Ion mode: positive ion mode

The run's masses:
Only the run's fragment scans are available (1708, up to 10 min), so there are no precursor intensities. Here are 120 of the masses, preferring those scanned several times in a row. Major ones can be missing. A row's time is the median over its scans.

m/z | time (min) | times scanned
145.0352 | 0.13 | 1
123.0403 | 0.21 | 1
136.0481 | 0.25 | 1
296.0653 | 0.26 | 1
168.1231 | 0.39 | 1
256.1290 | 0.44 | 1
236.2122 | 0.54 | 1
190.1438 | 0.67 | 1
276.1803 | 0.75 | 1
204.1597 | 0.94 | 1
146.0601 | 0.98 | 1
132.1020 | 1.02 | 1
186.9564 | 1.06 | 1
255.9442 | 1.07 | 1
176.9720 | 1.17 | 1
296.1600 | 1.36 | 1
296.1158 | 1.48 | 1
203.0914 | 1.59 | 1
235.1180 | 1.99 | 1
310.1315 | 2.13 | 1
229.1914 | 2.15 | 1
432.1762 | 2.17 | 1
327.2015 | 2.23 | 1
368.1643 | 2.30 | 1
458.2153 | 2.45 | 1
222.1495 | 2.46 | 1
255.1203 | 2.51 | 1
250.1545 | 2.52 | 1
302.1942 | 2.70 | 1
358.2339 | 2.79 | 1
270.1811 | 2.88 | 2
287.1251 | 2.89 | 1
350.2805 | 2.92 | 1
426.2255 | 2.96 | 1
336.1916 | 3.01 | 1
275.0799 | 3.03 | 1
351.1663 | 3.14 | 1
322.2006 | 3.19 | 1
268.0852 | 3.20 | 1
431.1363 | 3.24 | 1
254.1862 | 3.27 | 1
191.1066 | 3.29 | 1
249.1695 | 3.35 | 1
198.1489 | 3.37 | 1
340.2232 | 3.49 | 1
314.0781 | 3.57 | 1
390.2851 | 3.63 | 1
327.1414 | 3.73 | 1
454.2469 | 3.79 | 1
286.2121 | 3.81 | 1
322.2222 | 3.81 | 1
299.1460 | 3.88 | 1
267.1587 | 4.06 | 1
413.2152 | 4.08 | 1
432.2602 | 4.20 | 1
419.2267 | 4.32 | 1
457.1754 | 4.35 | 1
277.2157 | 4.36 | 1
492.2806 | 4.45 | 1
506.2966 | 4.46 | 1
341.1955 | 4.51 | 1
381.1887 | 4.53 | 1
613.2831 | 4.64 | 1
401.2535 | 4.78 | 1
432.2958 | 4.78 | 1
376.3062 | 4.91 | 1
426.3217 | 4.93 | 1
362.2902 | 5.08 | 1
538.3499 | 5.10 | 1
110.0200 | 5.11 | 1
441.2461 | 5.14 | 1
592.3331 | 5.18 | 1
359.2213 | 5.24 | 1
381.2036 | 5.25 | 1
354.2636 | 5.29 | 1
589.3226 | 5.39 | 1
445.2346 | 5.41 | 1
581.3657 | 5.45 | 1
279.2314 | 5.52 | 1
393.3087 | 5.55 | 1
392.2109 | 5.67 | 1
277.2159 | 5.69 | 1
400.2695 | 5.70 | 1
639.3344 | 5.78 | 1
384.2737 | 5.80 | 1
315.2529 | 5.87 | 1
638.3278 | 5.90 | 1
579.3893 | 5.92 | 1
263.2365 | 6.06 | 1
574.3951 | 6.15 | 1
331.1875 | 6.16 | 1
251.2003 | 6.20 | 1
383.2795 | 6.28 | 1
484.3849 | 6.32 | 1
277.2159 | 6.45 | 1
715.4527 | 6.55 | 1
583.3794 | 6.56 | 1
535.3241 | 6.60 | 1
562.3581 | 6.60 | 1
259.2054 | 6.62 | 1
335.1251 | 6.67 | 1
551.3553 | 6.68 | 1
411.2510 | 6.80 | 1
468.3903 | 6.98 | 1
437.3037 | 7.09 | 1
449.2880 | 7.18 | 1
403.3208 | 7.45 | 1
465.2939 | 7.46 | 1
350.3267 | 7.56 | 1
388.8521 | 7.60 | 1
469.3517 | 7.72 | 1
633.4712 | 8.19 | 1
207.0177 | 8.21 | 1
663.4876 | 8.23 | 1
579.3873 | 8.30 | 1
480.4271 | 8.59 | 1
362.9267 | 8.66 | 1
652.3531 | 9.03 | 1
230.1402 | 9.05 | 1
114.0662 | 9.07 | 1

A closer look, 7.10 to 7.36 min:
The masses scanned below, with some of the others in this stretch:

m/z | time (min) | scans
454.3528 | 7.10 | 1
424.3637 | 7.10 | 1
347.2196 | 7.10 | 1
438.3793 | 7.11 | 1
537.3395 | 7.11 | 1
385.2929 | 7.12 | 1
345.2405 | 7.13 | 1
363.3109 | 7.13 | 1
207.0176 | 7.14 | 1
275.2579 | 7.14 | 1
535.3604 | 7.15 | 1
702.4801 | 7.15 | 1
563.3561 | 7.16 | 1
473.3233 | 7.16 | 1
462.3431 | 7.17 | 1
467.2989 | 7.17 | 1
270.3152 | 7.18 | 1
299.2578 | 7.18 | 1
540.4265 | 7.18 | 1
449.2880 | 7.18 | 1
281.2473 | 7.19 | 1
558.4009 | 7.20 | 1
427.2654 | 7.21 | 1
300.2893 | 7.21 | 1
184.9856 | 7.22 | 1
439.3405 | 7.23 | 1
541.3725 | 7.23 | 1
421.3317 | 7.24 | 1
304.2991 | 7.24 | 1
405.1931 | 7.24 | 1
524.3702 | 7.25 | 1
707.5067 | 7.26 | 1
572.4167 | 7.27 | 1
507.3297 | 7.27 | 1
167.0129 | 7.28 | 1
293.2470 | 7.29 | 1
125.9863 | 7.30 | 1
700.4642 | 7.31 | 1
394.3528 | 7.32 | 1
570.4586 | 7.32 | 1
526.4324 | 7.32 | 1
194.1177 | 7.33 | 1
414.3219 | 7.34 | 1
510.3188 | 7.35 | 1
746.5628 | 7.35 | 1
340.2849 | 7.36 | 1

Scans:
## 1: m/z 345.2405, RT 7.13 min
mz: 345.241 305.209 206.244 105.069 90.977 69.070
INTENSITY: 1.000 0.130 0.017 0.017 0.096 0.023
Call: Ion formula probably C20H34NaO3+. This ion alone may not settle the call.
Peak assignments: 69.070 C5H9+; 105.069 C8H9+; 305.209 C17H30NaO3+; 345.241 precursor

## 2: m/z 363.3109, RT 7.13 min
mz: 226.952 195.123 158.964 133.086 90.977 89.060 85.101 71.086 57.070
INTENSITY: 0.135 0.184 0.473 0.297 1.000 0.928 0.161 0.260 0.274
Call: [M+H]+ of C20H42O5; a weak lead is 3,6,9,12-Tetraoxatetracosan-1-ol, CCCCCCCCCCCCOCCOCCOCCOCCO or something close to it. Class: Organooxygen compounds.
Peak assignments: 57.070 C4H9+; 71.086 C5H11+; 85.101 C6H13+; 195.123 C8H19O5+

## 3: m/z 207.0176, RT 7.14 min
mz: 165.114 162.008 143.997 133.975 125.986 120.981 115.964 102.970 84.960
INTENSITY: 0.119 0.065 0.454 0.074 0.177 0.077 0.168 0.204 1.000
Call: Reads as inorganic or metal-containing ion.

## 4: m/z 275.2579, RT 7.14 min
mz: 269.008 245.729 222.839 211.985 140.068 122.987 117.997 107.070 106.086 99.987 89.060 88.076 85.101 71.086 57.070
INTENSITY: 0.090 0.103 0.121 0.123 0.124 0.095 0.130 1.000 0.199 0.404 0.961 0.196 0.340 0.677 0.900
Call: [M+H]+ of C16H34O3; a weak lead is 2-(2-dodecoxyethoxy)ethanol, CCCCCCCCCCCCOCCOCCO or something close to it. Class: Organooxygen compounds.
Peak assignments: 57.070 C4H9+; 71.086 C5H11+; 85.101 C6H13+; 107.070 C4H11O3+

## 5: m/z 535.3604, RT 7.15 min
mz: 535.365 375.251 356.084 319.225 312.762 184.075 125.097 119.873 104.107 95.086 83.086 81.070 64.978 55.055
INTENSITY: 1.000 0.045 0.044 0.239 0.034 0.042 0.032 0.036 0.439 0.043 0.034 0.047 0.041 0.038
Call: Small ions: 125.097 C8H13O+, 104.107 C5H14NO+, 95.086 C7H11+, 83.086 C6H11+, 81.070 C6H9+, 55.055 C4H7+. Commonly read as 104.107 (choline), though other structures fit. No formula scored well. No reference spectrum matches.

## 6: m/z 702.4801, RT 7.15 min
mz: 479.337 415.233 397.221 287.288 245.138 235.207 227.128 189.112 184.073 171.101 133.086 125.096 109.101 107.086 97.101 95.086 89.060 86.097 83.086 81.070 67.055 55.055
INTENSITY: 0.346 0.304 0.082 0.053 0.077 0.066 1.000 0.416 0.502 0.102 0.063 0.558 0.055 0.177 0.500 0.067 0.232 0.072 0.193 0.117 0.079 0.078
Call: Small ions: 133.086 C6H13O3+, 125.096 C8H13O+, 109.101 C8H13+, 107.086 C8H11+, 97.101 C7H13+, 95.086 C7H11+, 89.060 C4H9O2+, 86.097 C5H12N+, 83.086 C6H11+, 81.070 C6H9+, 67.055 C5H7+, 55.055 C4H7+. Commonly read as 89.060 (polyethylene glycol unit), though other structures fit. No formula scored well. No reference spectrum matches.

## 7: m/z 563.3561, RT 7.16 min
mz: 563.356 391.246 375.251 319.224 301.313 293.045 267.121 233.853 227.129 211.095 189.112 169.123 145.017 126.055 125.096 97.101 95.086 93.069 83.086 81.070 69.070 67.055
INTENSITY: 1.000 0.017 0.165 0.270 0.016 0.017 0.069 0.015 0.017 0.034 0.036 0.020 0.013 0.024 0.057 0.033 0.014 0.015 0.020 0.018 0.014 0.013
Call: Ion formula probably C30H52NaO8+.
Peak assignments: 67.055 C5H7+; 69.070 C5H9+; 81.070 C6H9+; 83.086 C6H11+; 93.069 C7H9+; 95.086 C7H11+; 97.101 C7H13+; 125.096 C8H13O+; 169.123 C10H17O2+; 189.112 C9H17O4+; 211.095 C9H16NaO4+; 267.121 C12H20NaO5+; 319.224 C18H32NaO3+; 375.251 C21H36NaO4+; 391.246 C21H36NaO5+; 563.356 precursor

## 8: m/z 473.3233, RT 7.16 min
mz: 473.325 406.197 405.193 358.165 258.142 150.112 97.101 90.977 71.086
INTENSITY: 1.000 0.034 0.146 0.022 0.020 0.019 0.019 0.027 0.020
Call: Small ions: 97.101 C7H13+, 71.086 C5H11+. No formula scored well. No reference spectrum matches.

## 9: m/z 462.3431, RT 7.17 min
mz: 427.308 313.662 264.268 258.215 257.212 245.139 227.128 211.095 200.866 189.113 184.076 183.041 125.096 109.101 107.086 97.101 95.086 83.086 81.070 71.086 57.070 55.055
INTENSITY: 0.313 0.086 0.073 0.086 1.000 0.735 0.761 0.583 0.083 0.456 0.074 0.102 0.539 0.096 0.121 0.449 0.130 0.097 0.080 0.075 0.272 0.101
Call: Ion formula probably C24H48NO7+.
Peak assignments: 55.055 C4H7+; 57.070 C4H9+; 71.086 C5H11+; 81.070 C6H9+; 83.086 C6H11+; 95.086 C7H11+; 97.101 C7H13+; 107.086 C8H11+; 109.101 C8H13+; 125.096 C8H13O+; 184.076 C12H10NO+; 189.113 C9H17O4+; 227.128 C12H19O4+; 245.139 C12H21O5+; 257.212 C15H29O3+; 264.268 C18H34N+

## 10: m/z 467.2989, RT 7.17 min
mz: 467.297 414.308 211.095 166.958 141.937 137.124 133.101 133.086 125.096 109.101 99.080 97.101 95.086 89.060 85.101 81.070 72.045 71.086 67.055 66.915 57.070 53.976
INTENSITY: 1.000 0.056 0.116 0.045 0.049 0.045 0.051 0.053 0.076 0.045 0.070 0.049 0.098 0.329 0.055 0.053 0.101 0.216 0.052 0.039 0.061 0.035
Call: Ion formula probably C24H44NaO7+.
Peak assignments: 57.070 C4H9+; 67.055 C5H7+; 71.086 C5H11+; 81.070 C6H9+; 85.101 C6H13+; 95.086 C7H11+; 97.101 C7H13+; 99.080 C6H11O+; 109.101 C8H13+; 125.096 C8H13O+; 133.101 C10H13+; 211.095 C9H16NaO4+; 467.297 precursor

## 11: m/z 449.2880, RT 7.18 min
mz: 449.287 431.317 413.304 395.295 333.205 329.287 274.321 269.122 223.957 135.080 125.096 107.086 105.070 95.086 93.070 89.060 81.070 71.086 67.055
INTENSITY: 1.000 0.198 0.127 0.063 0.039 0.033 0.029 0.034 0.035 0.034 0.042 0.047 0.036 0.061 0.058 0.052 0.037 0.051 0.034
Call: Small ions: 125.096 C8H13O+, 107.086 C8H11+, 105.070 C8H9+, 95.086 C7H11+, 93.070 C7H9+, 89.060 C4H9O2+, 81.070 C6H9+, 71.086 C5H11+, 67.055 C5H7+. Commonly read as 89.060 (polyethylene glycol unit), though other structures fit. No formula scored well. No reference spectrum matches.

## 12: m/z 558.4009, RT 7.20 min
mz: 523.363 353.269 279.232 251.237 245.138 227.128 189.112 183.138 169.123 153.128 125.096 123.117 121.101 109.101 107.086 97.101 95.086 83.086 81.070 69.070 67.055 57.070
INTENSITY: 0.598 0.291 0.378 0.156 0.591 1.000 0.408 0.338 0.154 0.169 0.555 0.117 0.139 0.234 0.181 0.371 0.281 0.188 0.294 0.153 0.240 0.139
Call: Ion formula probably C30H56NO8+.
Peak assignments: 57.070 C4H9+; 67.055 C5H7+; 69.070 C5H9+; 81.070 C6H9+; 83.086 C6H11+; 95.086 C7H11+; 97.101 C7H13+; 107.086 C8H11+; 109.101 C8H13+; 121.101 C9H13+; 123.117 C9H15+; 125.096 C8H13O+; 153.128 C10H17O+; 169.123 C10H17O2+; 183.138 C11H19O2+; 189.112 C9H17O4+; 227.128 C12H19O4+; 245.138 C12H21O5+; 251.237 C17H31O+; 279.232 C18H31O2+; 353.269 C21H37O4+; 523.363 C30H51O7+

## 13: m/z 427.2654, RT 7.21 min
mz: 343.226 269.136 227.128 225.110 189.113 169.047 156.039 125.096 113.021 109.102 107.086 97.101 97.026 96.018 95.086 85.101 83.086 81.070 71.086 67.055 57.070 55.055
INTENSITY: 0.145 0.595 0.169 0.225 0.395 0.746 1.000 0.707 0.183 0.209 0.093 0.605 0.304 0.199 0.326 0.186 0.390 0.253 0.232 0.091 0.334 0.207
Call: Small ions: 109.102 C8H13+, 107.086 C8H11+, 97.101 C7H13+, 96.018 C3H2N3O+, 95.086 C7H11+, 85.101 C6H13+, 83.086 C6H11+, 81.070 C6H9+, 71.086 C5H11+, 67.055 C5H7+, 57.070 C4H9+, 55.055 C4H7+. Tentative formulas, best first: C21H40NaO7+, score 0.12. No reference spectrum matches.

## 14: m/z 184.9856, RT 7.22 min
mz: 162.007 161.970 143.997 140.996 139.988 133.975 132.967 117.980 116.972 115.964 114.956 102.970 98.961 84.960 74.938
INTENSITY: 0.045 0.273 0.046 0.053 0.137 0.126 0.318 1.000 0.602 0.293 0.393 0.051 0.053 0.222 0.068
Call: Reads as inorganic or metal-containing ion.

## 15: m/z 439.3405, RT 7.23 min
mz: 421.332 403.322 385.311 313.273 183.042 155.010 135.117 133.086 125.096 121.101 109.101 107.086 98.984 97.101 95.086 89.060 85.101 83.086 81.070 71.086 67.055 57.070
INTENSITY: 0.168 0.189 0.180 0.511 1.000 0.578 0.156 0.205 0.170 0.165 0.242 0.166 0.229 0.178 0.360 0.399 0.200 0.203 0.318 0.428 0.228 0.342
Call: Losses from the precursor: H2O to 421.332, 3 H2O to 385.311. Small ions: 135.117 C10H15+, 121.101 C9H13+, 109.101 C8H13+, 107.086 C8H11+, 97.101 C7H13+, 95.086 C7H11+, 89.060 C4H9O2+, 85.101 C6H13+, 83.086 C6H11+, 81.070 C6H9+, 71.086 C5H11+, 67.055 C5H7+, 57.070 C4H9+. Commonly read as 89.060 (polyethylene glycol unit), though other structures fit. No formula scored well. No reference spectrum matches.

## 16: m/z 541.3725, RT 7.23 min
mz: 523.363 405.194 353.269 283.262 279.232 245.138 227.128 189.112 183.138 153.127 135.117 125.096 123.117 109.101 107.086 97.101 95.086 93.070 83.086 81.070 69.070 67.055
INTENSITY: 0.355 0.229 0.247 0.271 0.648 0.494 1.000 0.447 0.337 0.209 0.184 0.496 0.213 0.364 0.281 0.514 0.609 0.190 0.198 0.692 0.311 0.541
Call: Ion formula probably C30H53O8+.
Peak assignments: 67.055 C5H7+; 69.070 C5H9+; 81.070 C6H9+; 83.086 C6H11+; 93.070 C7H9+; 95.086 C7H11+; 97.101 C7H13+; 107.086 C8H11+; 109.101 C8H13+; 123.117 C9H15+; 125.096 C8H13O+; 135.117 C10H15+; 153.127 C10H17O+; 183.138 C11H19O2+; 189.112 C9H17O4+; 227.128 C12H19O4+; 245.138 C12H21O5+; 279.232 C18H31O2+; 283.262 C18H35O2+; 353.269 C21H37O4+; 523.363 C30H51O7+

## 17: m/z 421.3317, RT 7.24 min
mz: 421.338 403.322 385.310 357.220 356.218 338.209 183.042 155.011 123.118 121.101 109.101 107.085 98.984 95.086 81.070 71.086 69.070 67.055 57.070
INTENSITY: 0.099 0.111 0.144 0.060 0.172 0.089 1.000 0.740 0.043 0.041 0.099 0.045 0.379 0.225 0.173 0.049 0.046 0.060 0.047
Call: Ion formula probably C26H45O4+. Some main peaks are unassigned, so the spectrum may be mixed.

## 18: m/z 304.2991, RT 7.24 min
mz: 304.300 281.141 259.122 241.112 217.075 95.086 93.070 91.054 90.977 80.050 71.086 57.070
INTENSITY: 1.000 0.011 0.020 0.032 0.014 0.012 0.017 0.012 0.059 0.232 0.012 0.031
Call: [M]+ of C21H38N; probably Cetylpyridinium, CCCCCCCCCCCCCCCC[n+]1ccccc1 or a near isomer. Class: Pyridines and derivatives.
Peak assignments: 57.070 C4H9+; 71.086 C5H11+; 80.050 C5H6N+; 91.054 C7H7+; 93.070 C7H9+; 95.086 C7H11+; 304.300 precursor

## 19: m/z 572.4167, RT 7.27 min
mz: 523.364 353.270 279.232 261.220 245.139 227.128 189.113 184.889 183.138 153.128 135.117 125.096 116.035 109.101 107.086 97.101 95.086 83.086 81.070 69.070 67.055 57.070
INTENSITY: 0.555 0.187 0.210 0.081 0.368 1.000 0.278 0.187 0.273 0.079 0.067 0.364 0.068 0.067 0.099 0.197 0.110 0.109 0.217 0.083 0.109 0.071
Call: Small ions: 153.128 C10H17O+, 135.117 C10H15+, 116.035 C4H6NO3+, 109.101 C8H13+, 107.086 C8H11+, 97.101 C7H13+, 95.086 C7H11+, 83.086 C6H11+, 81.070 C6H9+, 69.070 C5H9+, 67.055 C5H7+, 57.070 C4H9+. Tentative formulas, best first: C31H58NO8+, score 0.45. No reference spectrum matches.

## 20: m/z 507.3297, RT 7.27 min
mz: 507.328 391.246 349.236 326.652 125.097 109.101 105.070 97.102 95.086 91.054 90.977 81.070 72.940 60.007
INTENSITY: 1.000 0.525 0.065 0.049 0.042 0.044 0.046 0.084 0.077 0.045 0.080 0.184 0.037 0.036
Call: Small ions: 125.097 C8H13O+, 109.101 C8H13+, 105.070 C8H9+, 97.102 C7H13+, 95.086 C7H11+, 91.054 C7H7+, 81.070 C6H9+. Tentative formulas, best first: C27H48NaO7+, score 0.38. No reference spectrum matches.

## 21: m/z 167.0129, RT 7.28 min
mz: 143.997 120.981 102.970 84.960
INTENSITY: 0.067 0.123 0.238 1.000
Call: Reads as inorganic or metal-containing ion.

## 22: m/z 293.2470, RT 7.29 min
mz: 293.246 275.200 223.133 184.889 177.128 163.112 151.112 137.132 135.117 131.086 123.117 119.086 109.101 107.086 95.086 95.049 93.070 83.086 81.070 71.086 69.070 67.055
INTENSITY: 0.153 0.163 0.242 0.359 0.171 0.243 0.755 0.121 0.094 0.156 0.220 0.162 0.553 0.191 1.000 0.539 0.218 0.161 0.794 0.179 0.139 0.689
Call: Tentatively the lipid FA 18:3 methyl ester (C19H32O2, [M+H]+).
Peak assignments: 67.055 C5H7+; 69.070 C5H9+; 71.086 C5H11+; 81.070 C6H9+; 83.086 C6H11+; 93.070 C7H9+; 95.049 C6H7O+; 95.086 C7H11+; 107.086 C8H11+; 109.101 C8H13+; 119.086 C9H11+; 123.117 C9H15+; 131.086 C10H11+; 135.117 C10H15+; 137.132 C10H17+; 151.112 C10H15O+; 163.112 C11H15O+; 177.128 C12H17O+; 293.246 precursor

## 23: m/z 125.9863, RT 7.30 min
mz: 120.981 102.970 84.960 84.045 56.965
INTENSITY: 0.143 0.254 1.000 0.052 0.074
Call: Likely calcium adduct ion: CaC3H4NO2+.

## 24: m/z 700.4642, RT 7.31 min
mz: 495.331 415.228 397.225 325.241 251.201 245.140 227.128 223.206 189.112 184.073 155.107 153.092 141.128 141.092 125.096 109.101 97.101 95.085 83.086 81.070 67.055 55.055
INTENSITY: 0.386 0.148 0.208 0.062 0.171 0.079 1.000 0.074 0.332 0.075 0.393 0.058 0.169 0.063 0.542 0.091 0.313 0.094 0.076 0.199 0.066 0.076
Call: [M+NH4]+ of C37H62O11; a weak lead is Dereplicator Identification - 26-deoxylaidlomycin, CCC(=O)OC(C(C)C(=O)O)C(C)C1OC2(CCC(C)(C3CCC(C)(C4OC(C5OC(C)(O)C(C)CC5C)CC4C)O3)O2)CC(O)C1C or something close to it.
Peak assignments: 55.055 C4H7+; 67.055 C5H7+; 81.070 C6H9+; 83.086 C6H11+; 95.085 C7H11+; 97.101 C7H13+; 109.101 C8H13+; 125.096 C8H13O+; 141.092 C8H13O2+; 141.128 C9H17O+; 155.107 C9H15O2+; 189.112 C9H17O4+; 223.206 C15H27O+; 227.128 C12H19O4+; 245.140 C12H21O5+; 251.201 C16H27O2+; 397.225 C21H33O7+; 495.331 C28H47O7+
Possible structures for C37H62O11 [M+NH4]+ (probability): Dereplicator Identification - 26-deoxylaidlomycin, CCC(=O)OC(C(C)C(=O)O)C(C)C1OC2(CCC(C)(C3CCC(C)(C4OC(C5OC(C)(O)C(C)CC5C)CC4C)O3)O2)CC(O)C1C, p=15%; C=C(C)C1CCC2(C)C(CC(O)C3C(C(C)(CCC(O)C(C)(C)O)OC4OC(COC(C)=O)C(O)C4O)CCC32C)C1(C)CCC(=O)O, p=4%; none of these, p=81%

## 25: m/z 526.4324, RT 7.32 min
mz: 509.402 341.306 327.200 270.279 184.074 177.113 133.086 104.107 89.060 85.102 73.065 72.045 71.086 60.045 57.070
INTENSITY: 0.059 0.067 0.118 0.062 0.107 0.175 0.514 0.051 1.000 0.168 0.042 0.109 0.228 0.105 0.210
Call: [M+NH4]+ of C27H56O8; a weak lead is CCCCCCCCCCCCCOCCOCCOCCOCCOCCOCCOCCO or something close to it. Class: Organooxygen compounds.
Peak assignments: 57.070 C4H9+; 71.086 C5H11+; 73.065 C4H9O+; 85.102 C6H13+; 270.279 C17H36NO+

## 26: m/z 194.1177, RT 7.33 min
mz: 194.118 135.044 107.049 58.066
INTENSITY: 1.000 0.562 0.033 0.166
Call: Tentatively (4-carboxyphenyl)methyl-trimethylazanium, C[N+](C)(C)Cc1ccc(C(=O)O)cc1 (C11H16NO2, [M]+).
Peak assignments: 58.066 C3H8N+; 107.049 C7H7O+; 135.044 C8H7O2+; 194.118 precursor
Possible structures for C11H16NO2 [M]+ (probability): (4-carboxyphenyl)methyl-trimethylazanium, C[N+](C)(C)Cc1ccc(C(=O)O)cc1, p=58%; (3-carboxyphenyl)methyl-trimethylazanium, C[N+](C)(C)Cc1cccc(C(=O)O)c1, p=6%; none of these, p=36%

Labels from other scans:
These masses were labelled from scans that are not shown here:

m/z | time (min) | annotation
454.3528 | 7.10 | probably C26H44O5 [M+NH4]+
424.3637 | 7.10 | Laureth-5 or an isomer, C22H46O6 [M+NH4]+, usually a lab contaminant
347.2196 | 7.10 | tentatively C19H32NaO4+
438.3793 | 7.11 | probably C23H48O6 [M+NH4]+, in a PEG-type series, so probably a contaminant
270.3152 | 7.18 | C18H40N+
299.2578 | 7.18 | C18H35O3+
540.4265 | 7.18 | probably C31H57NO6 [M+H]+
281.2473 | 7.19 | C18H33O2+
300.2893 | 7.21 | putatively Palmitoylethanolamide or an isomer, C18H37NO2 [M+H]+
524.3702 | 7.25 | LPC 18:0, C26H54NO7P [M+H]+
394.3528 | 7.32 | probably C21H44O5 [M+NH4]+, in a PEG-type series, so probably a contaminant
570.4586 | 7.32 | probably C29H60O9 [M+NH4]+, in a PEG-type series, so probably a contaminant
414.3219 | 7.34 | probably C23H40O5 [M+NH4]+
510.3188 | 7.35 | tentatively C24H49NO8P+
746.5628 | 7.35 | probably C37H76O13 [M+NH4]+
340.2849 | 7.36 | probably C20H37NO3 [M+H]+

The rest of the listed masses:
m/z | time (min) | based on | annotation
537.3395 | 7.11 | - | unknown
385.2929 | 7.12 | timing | probably [M+Na]+ of the molecule that gives 363.3109 (tentatively 3,6,9,12-Tetraoxatetracosan-1-ol or an isomer), usually a lab contaminant
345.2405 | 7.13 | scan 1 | tentatively C20H34NaO3+
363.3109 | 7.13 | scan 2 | tentatively 3,6,9,12-Tetraoxatetracosan-1-ol or an isomer, C20H42O5 [M+H]+, usually a lab contaminant
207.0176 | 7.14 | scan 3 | probably an inorganic or metal-containing ion
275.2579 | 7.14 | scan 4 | tentatively 2-(2-dodecoxyethoxy)ethanol or an isomer, C16H34O3 [M+H]+, usually a lab contaminant
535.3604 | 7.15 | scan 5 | unknown
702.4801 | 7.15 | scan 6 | unknown
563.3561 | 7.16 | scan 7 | tentatively C30H52NaO8+
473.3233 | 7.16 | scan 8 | unknown
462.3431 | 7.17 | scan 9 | tentatively C24H48NO7+
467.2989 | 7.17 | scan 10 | tentatively C24H44NaO7+
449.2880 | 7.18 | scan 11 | unknown
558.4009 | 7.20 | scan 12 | tentatively C30H56NO8+
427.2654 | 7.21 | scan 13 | unknown
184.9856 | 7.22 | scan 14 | probably an inorganic or metal-containing ion
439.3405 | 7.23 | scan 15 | unknown
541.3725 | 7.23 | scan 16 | tentatively C30H53O8+
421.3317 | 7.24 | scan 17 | tentatively C26H45O4+ (the spectrum may be mixed)
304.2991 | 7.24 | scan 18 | likely Cetylpyridinium or an isomer, C21H38N [M]+, usually a lab contaminant
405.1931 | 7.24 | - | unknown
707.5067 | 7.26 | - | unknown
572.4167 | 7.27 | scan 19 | unknown
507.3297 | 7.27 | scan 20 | unknown
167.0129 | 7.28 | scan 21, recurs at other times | probably an inorganic or metal-containing ion (perhaps background, or a peak's tail)
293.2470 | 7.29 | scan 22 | tentatively FA 18:3 methyl ester, C19H32O2 [M+H]+
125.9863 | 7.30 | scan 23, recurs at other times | probably a calcium adduct ion (perhaps background, or a peak's tail)
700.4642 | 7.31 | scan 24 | tentatively Dereplicator Identification - 26-deoxylaidlomycin or an isomer, C37H62O11 [M+NH4]+
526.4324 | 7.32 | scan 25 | tentatively CCCCCCCCCCCCCOCCOCCOCCOCCOCCOCCOCCO or an isomer, C27H56O8 [M+NH4]+, usually a lab contaminant
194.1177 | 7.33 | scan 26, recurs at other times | tentatively (4-carboxyphenyl)methyl-trimethylazanium, C11H16NO2 [M]+, usually a lab contaminant (perhaps background, or a peak's tail)

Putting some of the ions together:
- At 7.13 min, 2 masses probably come from one molecule, tentatively 3,6,9,12-Tetraoxatetracosan-1-ol or an isomer (C20H42O5), usually a lab contaminant: 363.3109 [M+H]+ and 385.2929 [M+Na]+.